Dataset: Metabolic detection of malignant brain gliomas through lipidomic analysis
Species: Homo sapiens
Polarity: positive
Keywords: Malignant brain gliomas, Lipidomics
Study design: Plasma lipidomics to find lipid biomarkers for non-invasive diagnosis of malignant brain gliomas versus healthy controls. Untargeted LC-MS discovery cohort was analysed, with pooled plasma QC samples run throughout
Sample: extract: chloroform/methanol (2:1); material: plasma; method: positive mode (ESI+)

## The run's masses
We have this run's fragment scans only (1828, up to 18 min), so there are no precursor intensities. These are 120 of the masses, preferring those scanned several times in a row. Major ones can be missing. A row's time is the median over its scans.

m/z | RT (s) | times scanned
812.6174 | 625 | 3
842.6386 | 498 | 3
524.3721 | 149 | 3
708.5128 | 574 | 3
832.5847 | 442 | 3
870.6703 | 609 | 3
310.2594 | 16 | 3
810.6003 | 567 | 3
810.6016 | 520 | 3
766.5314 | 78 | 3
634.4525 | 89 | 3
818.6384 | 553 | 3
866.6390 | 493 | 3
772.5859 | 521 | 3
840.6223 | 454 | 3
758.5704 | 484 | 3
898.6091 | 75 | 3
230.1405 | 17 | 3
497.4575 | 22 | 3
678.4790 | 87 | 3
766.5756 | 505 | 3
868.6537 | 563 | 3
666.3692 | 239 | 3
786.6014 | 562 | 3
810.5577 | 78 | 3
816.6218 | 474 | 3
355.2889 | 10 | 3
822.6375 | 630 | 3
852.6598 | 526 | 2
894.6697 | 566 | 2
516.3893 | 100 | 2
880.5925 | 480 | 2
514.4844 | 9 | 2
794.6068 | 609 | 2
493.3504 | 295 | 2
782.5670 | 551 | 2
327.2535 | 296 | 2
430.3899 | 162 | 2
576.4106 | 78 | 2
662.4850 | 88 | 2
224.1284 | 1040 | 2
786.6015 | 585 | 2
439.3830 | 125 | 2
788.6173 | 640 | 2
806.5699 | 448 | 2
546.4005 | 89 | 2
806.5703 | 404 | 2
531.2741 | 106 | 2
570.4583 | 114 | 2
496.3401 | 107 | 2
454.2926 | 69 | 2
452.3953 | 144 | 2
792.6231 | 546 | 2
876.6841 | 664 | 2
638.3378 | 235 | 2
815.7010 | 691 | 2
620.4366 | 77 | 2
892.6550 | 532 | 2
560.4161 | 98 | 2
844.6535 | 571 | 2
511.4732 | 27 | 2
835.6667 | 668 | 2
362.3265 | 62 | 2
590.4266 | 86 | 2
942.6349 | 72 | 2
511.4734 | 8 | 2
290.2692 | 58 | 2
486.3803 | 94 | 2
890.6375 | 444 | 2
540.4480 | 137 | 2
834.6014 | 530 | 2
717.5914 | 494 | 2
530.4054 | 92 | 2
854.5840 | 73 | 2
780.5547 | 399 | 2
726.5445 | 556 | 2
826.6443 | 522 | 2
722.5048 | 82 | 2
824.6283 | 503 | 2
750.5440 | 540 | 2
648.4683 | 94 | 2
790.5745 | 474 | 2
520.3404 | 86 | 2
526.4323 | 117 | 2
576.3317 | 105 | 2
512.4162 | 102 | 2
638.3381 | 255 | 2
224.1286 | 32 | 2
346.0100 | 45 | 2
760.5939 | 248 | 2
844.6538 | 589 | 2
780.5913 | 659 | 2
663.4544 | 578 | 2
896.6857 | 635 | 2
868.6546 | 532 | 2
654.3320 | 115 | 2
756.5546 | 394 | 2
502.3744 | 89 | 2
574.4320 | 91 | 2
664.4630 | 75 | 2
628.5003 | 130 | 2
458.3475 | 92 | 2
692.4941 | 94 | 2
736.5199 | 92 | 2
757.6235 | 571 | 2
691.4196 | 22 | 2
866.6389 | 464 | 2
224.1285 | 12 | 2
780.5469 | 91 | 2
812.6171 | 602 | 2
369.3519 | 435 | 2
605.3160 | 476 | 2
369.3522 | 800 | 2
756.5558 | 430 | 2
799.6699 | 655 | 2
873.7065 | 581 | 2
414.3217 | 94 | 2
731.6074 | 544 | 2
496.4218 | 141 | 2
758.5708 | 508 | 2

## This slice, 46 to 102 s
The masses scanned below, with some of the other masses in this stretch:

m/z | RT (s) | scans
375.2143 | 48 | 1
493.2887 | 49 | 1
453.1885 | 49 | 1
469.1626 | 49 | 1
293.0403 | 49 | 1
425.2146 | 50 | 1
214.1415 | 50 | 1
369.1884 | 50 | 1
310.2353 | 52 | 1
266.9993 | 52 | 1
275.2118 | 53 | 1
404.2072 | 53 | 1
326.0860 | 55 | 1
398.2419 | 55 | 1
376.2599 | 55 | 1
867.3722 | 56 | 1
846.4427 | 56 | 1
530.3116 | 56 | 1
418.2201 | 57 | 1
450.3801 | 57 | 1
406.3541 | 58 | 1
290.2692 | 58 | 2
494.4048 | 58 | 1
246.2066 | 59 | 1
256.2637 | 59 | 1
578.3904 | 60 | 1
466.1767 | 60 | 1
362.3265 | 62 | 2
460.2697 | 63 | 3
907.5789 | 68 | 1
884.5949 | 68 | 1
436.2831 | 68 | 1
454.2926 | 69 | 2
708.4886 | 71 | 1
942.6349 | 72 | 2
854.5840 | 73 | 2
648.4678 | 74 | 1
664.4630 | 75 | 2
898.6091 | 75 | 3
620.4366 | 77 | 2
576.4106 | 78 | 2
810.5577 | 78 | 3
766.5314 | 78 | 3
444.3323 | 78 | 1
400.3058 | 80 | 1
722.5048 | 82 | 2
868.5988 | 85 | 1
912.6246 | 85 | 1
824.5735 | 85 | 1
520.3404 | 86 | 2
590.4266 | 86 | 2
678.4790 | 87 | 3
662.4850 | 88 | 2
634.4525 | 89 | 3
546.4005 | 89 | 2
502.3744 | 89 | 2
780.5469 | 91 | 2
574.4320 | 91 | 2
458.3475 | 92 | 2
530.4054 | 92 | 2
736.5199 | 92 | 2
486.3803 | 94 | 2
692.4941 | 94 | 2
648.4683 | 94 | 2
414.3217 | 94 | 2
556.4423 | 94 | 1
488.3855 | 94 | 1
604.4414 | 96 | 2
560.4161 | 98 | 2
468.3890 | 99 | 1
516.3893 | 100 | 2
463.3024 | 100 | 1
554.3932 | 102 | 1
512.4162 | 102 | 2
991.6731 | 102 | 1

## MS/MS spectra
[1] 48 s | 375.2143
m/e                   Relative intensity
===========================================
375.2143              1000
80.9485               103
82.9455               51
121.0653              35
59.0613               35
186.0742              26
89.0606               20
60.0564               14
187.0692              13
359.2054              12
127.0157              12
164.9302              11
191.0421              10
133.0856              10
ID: Ion formula probably C20H32NaO5+. This scan alone may not settle the call.

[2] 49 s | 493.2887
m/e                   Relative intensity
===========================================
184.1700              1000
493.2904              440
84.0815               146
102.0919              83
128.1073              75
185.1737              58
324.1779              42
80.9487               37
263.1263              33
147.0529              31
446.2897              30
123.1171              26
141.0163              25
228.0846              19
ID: Small ions: 128.1073 C7H14NO+, 102.0919 C5H12NO+, 84.0815 C5H10N+. No confident formula. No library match.

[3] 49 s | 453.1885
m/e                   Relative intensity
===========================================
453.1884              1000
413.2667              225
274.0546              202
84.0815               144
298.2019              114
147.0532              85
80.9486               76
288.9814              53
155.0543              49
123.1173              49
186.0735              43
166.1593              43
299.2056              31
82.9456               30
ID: Small ions: 166.1593 C11H20N+, 123.1173 C9H15+, 84.0815 C5H10N+. No confident formula. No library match.

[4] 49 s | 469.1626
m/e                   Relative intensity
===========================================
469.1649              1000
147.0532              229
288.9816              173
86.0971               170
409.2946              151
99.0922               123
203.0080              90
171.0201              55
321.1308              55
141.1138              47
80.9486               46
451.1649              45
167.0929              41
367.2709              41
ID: Small ions: 167.0929 C7H11N4O+, 141.1138 C6H13N4+, 99.0922 C5H11N2+, 86.0971 C5H12N+. No confident formula. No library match.

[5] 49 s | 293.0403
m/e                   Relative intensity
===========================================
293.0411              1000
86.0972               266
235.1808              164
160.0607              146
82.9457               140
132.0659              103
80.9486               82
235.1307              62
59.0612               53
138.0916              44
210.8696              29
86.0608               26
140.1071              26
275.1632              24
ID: Small ions: 86.0972 C5H12N+, 86.0608 C4H8NO+. No confident formula. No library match.

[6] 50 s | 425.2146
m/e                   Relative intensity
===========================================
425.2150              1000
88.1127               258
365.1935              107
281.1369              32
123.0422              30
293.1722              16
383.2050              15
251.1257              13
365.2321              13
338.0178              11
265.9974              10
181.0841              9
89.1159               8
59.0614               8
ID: Neutral losses: C2H4O2 to 365.1935. Small ions: 88.1127 C5H14N+. No confident formula. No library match.

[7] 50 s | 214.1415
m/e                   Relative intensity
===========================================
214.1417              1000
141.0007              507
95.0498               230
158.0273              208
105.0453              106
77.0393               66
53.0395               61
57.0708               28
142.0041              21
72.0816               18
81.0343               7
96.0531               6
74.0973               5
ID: Composition C9H21NNaO3+; not identified further. Another ion of the same compound would help confirm this.

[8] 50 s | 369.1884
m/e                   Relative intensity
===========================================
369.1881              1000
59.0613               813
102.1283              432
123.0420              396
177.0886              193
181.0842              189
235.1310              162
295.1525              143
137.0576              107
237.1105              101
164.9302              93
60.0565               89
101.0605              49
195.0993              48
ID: Small ions: 102.1283 C6H16N+, 101.0605 C5H9O2+. No confident formula. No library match.

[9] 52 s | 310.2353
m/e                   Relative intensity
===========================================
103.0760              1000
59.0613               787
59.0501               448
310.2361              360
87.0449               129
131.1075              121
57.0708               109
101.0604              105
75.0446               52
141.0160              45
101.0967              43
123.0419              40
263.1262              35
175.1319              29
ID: Tentatively Lauryl diethanolamide, CCCCCCCCCCCC(=O)N(CCO)CCO or a related isomer (C16H33NO3, [M+Na]+). Another ion of the same compound would help confirm this.
Peak assignments:
  m/z 57.0708 C4H9+
  m/z 59.0501 C3H7O+
  m/z 75.0446 C3H7O2+
  m/z 87.0449 C4H7O2+
  m/z 101.0604 C5H9O2+
  m/z 101.0967 C6H13O+
  m/z 103.0760 C5H11O2+
  m/z 123.0419 C5H8NaO2+ (loss of C11H25NO)
  m/z 131.1075 C7H15O2+ (loss of C9H18NNaO)
  m/z 310.2361 C16H33NNaO3+ precursor

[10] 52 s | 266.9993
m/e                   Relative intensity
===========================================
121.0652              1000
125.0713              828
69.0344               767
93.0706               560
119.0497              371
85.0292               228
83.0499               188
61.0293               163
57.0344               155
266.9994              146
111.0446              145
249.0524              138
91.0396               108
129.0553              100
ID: No confident formula. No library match.

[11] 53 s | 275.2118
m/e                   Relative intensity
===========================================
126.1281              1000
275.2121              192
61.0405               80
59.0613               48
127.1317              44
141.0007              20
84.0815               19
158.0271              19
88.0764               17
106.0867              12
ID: Likely Ropivacaine, CCCN1CCCCC1C(=O)Nc1c(C)cccc1C (C17H26N2O, [M+H]+). Class: Carboxylic acids and derivatives.
Structure candidates for C17H26N2O [M+H]+, most likely first:
  Ropivacaine, CCCN1CCCCC1C(=O)Nc1c(C)cccc1C 77%
  none of these 23%
Peak assignments:
  m/z 59.0613 C2H7N2+
  m/z 126.1281 C8H16N+ (loss of C9H11NO)
  m/z 275.2121 C17H27N2O+ precursor

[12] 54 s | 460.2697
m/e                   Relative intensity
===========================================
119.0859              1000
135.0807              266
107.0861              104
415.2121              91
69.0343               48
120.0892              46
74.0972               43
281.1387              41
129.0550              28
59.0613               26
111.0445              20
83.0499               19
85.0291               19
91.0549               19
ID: Formula candidates: C26H38NO6+ 0.80. If C26H38NO6+: fragments: 415.2121 C24H31O6+, 281.1387 C15H21O5+, 135.0807 C9H11O+, 119.0859 C9H11+, 107.0861 C8H11+, 74.0972 C4H12N+, 69.0343 C4H5O+. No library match.

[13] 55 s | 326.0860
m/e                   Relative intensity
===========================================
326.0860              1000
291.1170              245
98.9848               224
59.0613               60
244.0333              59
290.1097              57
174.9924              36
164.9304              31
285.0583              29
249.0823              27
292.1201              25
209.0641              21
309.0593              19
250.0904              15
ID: Likely Midazolam, Cc1ncc2n1-c1ccc(Cl)cc1C(c1ccccc1F)=NC2 (C18H13ClFN3, [M+H]+). Class: Benzodiazepines.
Structure candidates for C18H13ClFN3 [M+H]+, most likely first:
  Midazolam, Cc1ncc2n1-c1ccc(Cl)cc1C(c1ccccc1F)=NC2 83%
  Cc1ncc2n1-c1ccc(F)cc1C(c1ccccc1Cl)=NC2 (in silico) 3%
  none of these 14%
Peak assignments:
  m/z 59.0613 C2H7N2+
  m/z 244.0333 C14H8ClFN+ (loss of C4H6N2)
  m/z 249.0823 C16H10FN2+ (loss of C2H4ClN)
  m/z 290.1097 C18H13FN3+ (loss of HCl)
  m/z 291.1170 C18H14FN3+•
  m/z 309.0593 C18H11ClFN2+ (loss of NH3)
  m/z 326.0860 C18H14ClFN3+ precursor

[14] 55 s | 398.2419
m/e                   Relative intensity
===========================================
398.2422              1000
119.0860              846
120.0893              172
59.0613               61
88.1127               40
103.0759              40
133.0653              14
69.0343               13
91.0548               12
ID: Tentatively CC(C)(C)C(=O)Nc1cc(NC(=O)C(C)(C)C)cc(NC(=O)C(C)(C)C)c1 or a related isomer (C21H33N3O3, [M+Na]+). Another ion of the same compound would help confirm this.
Peak assignments:
  m/z 59.0613 C2H7N2+
  m/z 88.1127 C5H14N+
  m/z 103.0759 C5H11O2+
  m/z 119.0860 C9H11+
  m/z 398.2422 C21H33N3NaO3+ precursor

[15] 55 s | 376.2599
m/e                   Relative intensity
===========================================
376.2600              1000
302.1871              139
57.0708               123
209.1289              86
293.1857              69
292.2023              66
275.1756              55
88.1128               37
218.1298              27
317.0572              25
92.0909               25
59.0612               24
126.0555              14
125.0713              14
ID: Elutes with scan 14, and the two masses fit one molecule, C21H33N3O3, as [M+Na]+ there and [M+H]+ here. Likely CC(C)(C)C(=O)Nc1cc(NC(=O)C(C)(C)C)cc(NC(=O)C(C)(C)C)c1 (C21H33N3O3, [M+H]+). Class: Benzene and substituted derivatives.
Structure candidates for C21H33N3O3 [M+H]+, most likely first:
  CC(C)(C)C(=O)Nc1cc(NC(=O)C(C)(C)C)cc(NC(=O)C(C)(C)C)c1 73%
  none of these 27%
Peak assignments:
  m/z 57.0708 C4H9+
  m/z 59.0612 C2H7N2+
  m/z 88.1128 C5H14N+
  m/z 125.0713 C6H9N2O+
  m/z 126.0555 C6H8NO2+
  m/z 209.1289 C11H17N2O2+ (loss of C10H17NO)
  m/z 218.1298 C12H16N3O+ (loss of C9H18O2)
  m/z 275.1756 C16H23N2O2+ (loss of C5H11NO)
  m/z 292.2023 C16H26N3O2+ (loss of C5H8O)
  m/z 302.1871 C17H24N3O2+ (loss of C4H10O)
  m/z 376.2600 C21H34N3O3+ precursor

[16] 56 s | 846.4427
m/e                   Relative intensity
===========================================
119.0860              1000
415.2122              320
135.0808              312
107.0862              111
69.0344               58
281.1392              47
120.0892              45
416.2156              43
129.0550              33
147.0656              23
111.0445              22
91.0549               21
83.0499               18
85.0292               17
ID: Ion formula probably C48H64NO12+. Another ion of the same compound would help confirm this.
Peak assignments:
  m/z 69.0344 C4H5O+
  m/z 107.0862 C8H11+
  m/z 119.0860 C9H11+
  m/z 135.0808 C9H11O+
  m/z 281.1392 C15H21O5+
  m/z 415.2122 C24H31O6+

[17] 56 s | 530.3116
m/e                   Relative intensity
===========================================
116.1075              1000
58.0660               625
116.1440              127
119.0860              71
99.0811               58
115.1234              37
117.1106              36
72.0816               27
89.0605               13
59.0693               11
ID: Small ions: 119.0860 C9H11+, 116.1440 C7H18N+, 116.1075 C6H14NO+, 99.0811 C6H11O+. No confident formula. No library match.

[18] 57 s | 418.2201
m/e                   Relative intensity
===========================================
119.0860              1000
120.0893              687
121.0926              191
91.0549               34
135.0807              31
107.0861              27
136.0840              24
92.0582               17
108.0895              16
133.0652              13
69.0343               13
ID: Small ions: 119.0860 C9H11+. Formula candidates: C19H36N3O3S2+ 0.16. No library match.

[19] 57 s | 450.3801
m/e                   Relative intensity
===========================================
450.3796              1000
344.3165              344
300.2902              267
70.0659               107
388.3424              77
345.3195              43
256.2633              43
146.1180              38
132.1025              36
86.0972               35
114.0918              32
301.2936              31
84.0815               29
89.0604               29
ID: Tentatively CCCCCCCCCCCCN(CCOCCOCCO)CCOCCOCCO or a related isomer (C24H51NO6, [M+H]+).
Structure candidates for C24H51NO6 [M+H]+, most likely first:
  CCCCCCCCCCCCN(CCOCCOCCO)CCOCCOCCO 40%
  CCCCCCCCCCCCN(CCOCCO)CCOCCOCCOCCO (in silico) 4%
  none of these 56%
Peak assignments:
  m/z 70.0659 C4H8N+
  m/z 84.0815 C5H10N+
  m/z 86.0972 C5H12N+
  m/z 114.0918 C6H12NO+
  m/z 132.1025 C6H14NO2+
  m/z 146.1180 C7H16NO2+
  m/z 300.2902 C18H38NO2+ (loss of C6H14O4)
  m/z 344.3165 C20H42NO3+ (loss of C4H10O3)
  m/z 388.3424 C22H46NO4+ (loss of C2H6O2)
  m/z 450.3796 C24H52NO6+ precursor

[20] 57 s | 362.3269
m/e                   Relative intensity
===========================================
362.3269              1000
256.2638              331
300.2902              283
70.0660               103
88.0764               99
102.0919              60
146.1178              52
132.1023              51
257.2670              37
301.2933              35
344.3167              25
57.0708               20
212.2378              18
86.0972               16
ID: Tentatively CCCCCCCCCCCCN(CCOCCO)CCOCCO or a related isomer (C20H43NO4, [M+H]+). Class: Organonitrogen compounds.
Peak assignments:
  m/z 57.0708 C4H9+
  m/z 70.0660 C4H8N+
  m/z 86.0972 C5H12N+
  m/z 88.0764 C4H10NO+
  m/z 102.0919 C5H12NO+
  m/z 132.1023 C6H14NO2+
  m/z 146.1178 C7H16NO2+
  m/z 212.2378 C14H30N+ (loss of C6H14O4)
  m/z 256.2638 C16H34NO+ (loss of C4H10O3)
  m/z 300.2902 C18H38NO2+ (loss of C2H6O2)
  m/z 344.3167 C20H42NO3+ (loss of H2O)
  m/z 362.3269 C20H44NO4+ precursor

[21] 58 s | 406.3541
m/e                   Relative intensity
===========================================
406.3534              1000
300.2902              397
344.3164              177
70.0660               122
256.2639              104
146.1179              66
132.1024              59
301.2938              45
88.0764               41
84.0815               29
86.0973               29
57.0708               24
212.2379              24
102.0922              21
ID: Tentatively CCCCCCCCCCCCN(CCOCCO)CCOCCOCCO or a related isomer (C22H47NO5, [M+H]+). Class: Organonitrogen compounds.
Peak assignments:
  m/z 57.0708 C4H9+
  m/z 70.0660 C4H8N+
  m/z 84.0815 C5H10N+
  m/z 86.0973 C5H12N+
  m/z 88.0764 C4H10NO+
  m/z 102.0922 C5H12NO+
  m/z 132.1024 C6H14NO2+
  m/z 146.1179 C7H16NO2+
  m/z 212.2379 C14H30N+ (loss of C8H18O5)
  m/z 256.2639 C16H34NO+ (loss of C6H14O4)
  m/z 300.2902 C18H38NO2+ (loss of C4H10O3)
  m/z 344.3164 C20H42NO3+ (loss of C2H6O2)
  m/z 406.3534 C22H48NO5+ precursor

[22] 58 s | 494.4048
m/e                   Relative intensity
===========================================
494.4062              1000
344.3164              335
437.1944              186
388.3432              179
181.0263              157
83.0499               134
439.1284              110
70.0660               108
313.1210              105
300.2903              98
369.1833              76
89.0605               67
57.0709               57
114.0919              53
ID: Ion formula probably C26H56NO7+.
Structure candidates for C26H55NO7 [M+H]+, most likely first:
  CCCCCCCCCCCCN(CCOCCOCCO)CCOCCOCCOCCO (in silico) 22%
  none of these 78%
Peak assignments:
  m/z 57.0709 C4H9+
  m/z 70.0660 C4H8N+
  m/z 83.0499 C5H7O+
  m/z 114.0919 C6H12NO+
  m/z 300.2903 C18H38NO2+ (loss of C8H18O5)
  m/z 344.3164 C20H42NO3+ (loss of C6H14O4)
  m/z 388.3432 C22H46NO4+ (loss of C4H10O3)
  m/z 494.4062 C26H56NO7+ precursor

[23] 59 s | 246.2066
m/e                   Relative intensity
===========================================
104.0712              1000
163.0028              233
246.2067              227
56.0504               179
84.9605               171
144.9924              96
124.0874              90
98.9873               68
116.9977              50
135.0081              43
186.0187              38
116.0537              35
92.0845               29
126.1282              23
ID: Small ions: 104.0712 C4H10NO2+. Formula candidates: C13H28NO3+ 0.21. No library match.

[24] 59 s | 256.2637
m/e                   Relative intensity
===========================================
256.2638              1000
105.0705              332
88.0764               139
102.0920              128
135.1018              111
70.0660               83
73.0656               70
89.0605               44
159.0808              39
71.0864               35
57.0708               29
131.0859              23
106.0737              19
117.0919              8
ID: Composition C16H34NO+; not identified further.

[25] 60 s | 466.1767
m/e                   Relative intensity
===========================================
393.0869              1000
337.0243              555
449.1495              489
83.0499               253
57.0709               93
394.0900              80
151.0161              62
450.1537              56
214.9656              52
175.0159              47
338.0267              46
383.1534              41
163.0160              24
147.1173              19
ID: Small ions: 83.0499 C5H7O+. No confident formula. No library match.

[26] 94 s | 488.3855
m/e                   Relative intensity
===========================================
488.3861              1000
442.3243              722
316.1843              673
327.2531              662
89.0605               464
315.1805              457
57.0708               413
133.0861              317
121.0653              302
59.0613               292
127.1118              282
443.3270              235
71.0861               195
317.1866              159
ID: Small ions: 133.0861 C6H13O3+, 127.1118 C8H15O+, 121.0653 C8H9O+, 89.0605 C4H9O2+, 71.0861 C5H11+. No confident formula. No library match.

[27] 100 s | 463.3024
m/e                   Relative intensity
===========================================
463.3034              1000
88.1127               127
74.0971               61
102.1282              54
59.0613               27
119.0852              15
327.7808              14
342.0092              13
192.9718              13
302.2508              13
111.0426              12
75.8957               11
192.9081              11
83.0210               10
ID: Ion formula probably C25H44NaO6+. Another ion of the same compound would help confirm this.

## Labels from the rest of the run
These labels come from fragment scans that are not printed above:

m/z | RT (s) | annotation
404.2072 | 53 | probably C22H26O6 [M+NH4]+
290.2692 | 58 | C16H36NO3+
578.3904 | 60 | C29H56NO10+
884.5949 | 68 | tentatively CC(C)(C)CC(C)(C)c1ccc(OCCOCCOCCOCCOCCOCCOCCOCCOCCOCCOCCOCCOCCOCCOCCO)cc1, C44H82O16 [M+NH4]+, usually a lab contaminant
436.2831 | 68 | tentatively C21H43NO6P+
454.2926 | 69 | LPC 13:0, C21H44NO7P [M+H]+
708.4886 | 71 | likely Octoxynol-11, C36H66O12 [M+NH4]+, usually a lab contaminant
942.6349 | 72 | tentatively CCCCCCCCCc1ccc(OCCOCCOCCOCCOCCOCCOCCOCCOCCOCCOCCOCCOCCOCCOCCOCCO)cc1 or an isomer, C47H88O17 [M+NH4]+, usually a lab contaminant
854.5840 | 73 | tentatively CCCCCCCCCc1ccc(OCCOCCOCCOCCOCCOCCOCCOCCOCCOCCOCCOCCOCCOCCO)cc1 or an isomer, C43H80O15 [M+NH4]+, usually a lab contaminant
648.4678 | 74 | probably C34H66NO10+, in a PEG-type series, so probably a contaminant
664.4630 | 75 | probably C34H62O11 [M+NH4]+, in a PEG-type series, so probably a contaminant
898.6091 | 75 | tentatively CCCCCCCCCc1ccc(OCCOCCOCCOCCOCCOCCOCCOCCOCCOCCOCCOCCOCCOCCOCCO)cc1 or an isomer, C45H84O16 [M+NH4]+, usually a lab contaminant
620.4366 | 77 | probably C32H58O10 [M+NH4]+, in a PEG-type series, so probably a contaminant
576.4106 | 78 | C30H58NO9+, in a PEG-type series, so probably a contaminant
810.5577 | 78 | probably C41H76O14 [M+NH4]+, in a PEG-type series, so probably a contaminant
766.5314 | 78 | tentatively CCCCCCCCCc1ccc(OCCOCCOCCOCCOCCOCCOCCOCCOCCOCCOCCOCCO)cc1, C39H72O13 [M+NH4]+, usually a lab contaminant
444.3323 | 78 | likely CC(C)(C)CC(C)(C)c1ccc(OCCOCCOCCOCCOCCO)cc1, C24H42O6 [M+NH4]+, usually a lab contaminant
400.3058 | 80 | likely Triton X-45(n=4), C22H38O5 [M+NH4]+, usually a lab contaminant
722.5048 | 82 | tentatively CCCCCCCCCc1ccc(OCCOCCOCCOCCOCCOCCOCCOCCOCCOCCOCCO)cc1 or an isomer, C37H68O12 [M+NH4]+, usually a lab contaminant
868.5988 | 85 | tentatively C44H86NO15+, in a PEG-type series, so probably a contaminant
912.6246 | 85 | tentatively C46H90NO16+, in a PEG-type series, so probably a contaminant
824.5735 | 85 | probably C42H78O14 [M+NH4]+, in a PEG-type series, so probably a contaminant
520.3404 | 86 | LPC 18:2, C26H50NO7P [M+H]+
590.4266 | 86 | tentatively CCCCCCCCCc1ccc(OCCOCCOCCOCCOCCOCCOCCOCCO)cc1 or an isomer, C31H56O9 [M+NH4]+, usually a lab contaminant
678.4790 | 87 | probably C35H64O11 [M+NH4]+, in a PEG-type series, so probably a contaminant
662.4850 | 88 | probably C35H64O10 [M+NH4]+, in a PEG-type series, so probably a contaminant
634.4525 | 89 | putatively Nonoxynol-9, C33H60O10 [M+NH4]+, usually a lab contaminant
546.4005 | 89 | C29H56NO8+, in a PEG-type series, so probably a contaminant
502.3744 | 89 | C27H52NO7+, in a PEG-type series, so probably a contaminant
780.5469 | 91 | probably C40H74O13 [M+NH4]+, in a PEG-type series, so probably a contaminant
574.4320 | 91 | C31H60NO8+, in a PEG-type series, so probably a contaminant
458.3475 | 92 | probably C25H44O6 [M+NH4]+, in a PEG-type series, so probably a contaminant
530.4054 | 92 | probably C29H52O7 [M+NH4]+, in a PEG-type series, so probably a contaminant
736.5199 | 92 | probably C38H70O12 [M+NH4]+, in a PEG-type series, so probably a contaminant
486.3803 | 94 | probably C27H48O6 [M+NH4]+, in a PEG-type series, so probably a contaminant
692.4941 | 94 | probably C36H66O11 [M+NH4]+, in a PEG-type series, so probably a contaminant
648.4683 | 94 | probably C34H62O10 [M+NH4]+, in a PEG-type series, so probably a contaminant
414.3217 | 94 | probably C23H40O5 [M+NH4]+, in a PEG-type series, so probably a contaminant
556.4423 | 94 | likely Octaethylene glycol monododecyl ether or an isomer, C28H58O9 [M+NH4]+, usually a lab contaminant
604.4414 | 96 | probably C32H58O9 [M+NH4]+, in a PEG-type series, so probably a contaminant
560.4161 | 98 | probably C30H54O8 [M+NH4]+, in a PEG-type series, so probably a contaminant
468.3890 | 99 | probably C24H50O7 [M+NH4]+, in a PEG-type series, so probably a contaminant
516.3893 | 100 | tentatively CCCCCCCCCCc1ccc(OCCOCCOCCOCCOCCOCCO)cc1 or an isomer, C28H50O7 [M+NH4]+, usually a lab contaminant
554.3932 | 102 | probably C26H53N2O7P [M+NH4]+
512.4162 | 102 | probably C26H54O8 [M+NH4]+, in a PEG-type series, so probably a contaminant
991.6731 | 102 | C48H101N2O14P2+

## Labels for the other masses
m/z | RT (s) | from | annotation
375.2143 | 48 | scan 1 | tentatively C20H32NaO5+
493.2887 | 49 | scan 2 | unknown
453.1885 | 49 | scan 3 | unknown
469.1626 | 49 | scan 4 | unknown
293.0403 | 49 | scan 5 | unknown
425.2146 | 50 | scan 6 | unknown
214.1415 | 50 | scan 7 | probably C9H21NNaO3+
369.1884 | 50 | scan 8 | unknown
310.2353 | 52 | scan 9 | tentatively Lauryl diethanolamide or an isomer, C16H33NO3 [M+Na]+, usually a lab contaminant
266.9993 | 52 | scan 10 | unknown
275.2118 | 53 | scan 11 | likely Ropivacaine, C17H26N2O [M+H]+
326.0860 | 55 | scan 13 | likely Midazolam, C18H13ClFN3 [M+H]+
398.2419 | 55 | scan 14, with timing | probably [M+Na]+ of the molecule that gives 376.2599 (C21H33N3O3), usually a lab contaminant
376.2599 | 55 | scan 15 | likely CC(C)(C)C(=O)Nc1cc(NC(=O)C(C)(C)C)cc(NC(=O)C(C)(C)C)c1, C21H33N3O3 [M+H]+, usually a lab contaminant
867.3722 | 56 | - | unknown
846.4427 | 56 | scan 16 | tentatively C48H64NO12+
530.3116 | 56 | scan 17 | unknown
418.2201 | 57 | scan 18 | unknown
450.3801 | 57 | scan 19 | tentatively CCCCCCCCCCCCN(CCOCCOCCO)CCOCCOCCO or an isomer, C24H51NO6 [M+H]+, usually a lab contaminant
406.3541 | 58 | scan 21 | tentatively CCCCCCCCCCCCN(CCOCCO)CCOCCOCCO or an isomer, C22H47NO5 [M+H]+, usually a lab contaminant
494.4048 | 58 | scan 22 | tentatively C26H56NO7+
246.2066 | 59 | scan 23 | unknown
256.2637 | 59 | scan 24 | probably C16H34NO+
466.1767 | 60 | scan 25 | unknown
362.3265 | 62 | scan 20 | tentatively CCCCCCCCCCCCN(CCOCCO)CCOCCO or an isomer, C20H43NO4 [M+H]+, usually a lab contaminant
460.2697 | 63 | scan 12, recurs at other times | unknown (perhaps background, or a peak's tail)
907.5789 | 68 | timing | probably [2M+H]+ of the molecule that gives 454.2926 (LPC 13:0)
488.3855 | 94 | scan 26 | unknown
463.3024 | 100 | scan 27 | tentatively C25H44NaO6+

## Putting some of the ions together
- At 55 s, 2 masses probably come from one molecule, likely CC(C)(C)C(=O)Nc1cc(NC(=O)C(C)(C)C)cc(NC(=O)C(C)(C)C)c1 (C21H33N3O3), usually a lab contaminant: 376.2599 [M+H]+ and 398.2419 [M+Na]+.
- At 69 s, 2 masses probably come from one molecule, LPC 13:0 (C21H44NO7P): 454.2926 [M+H]+ and 907.5789 [2M+H]+.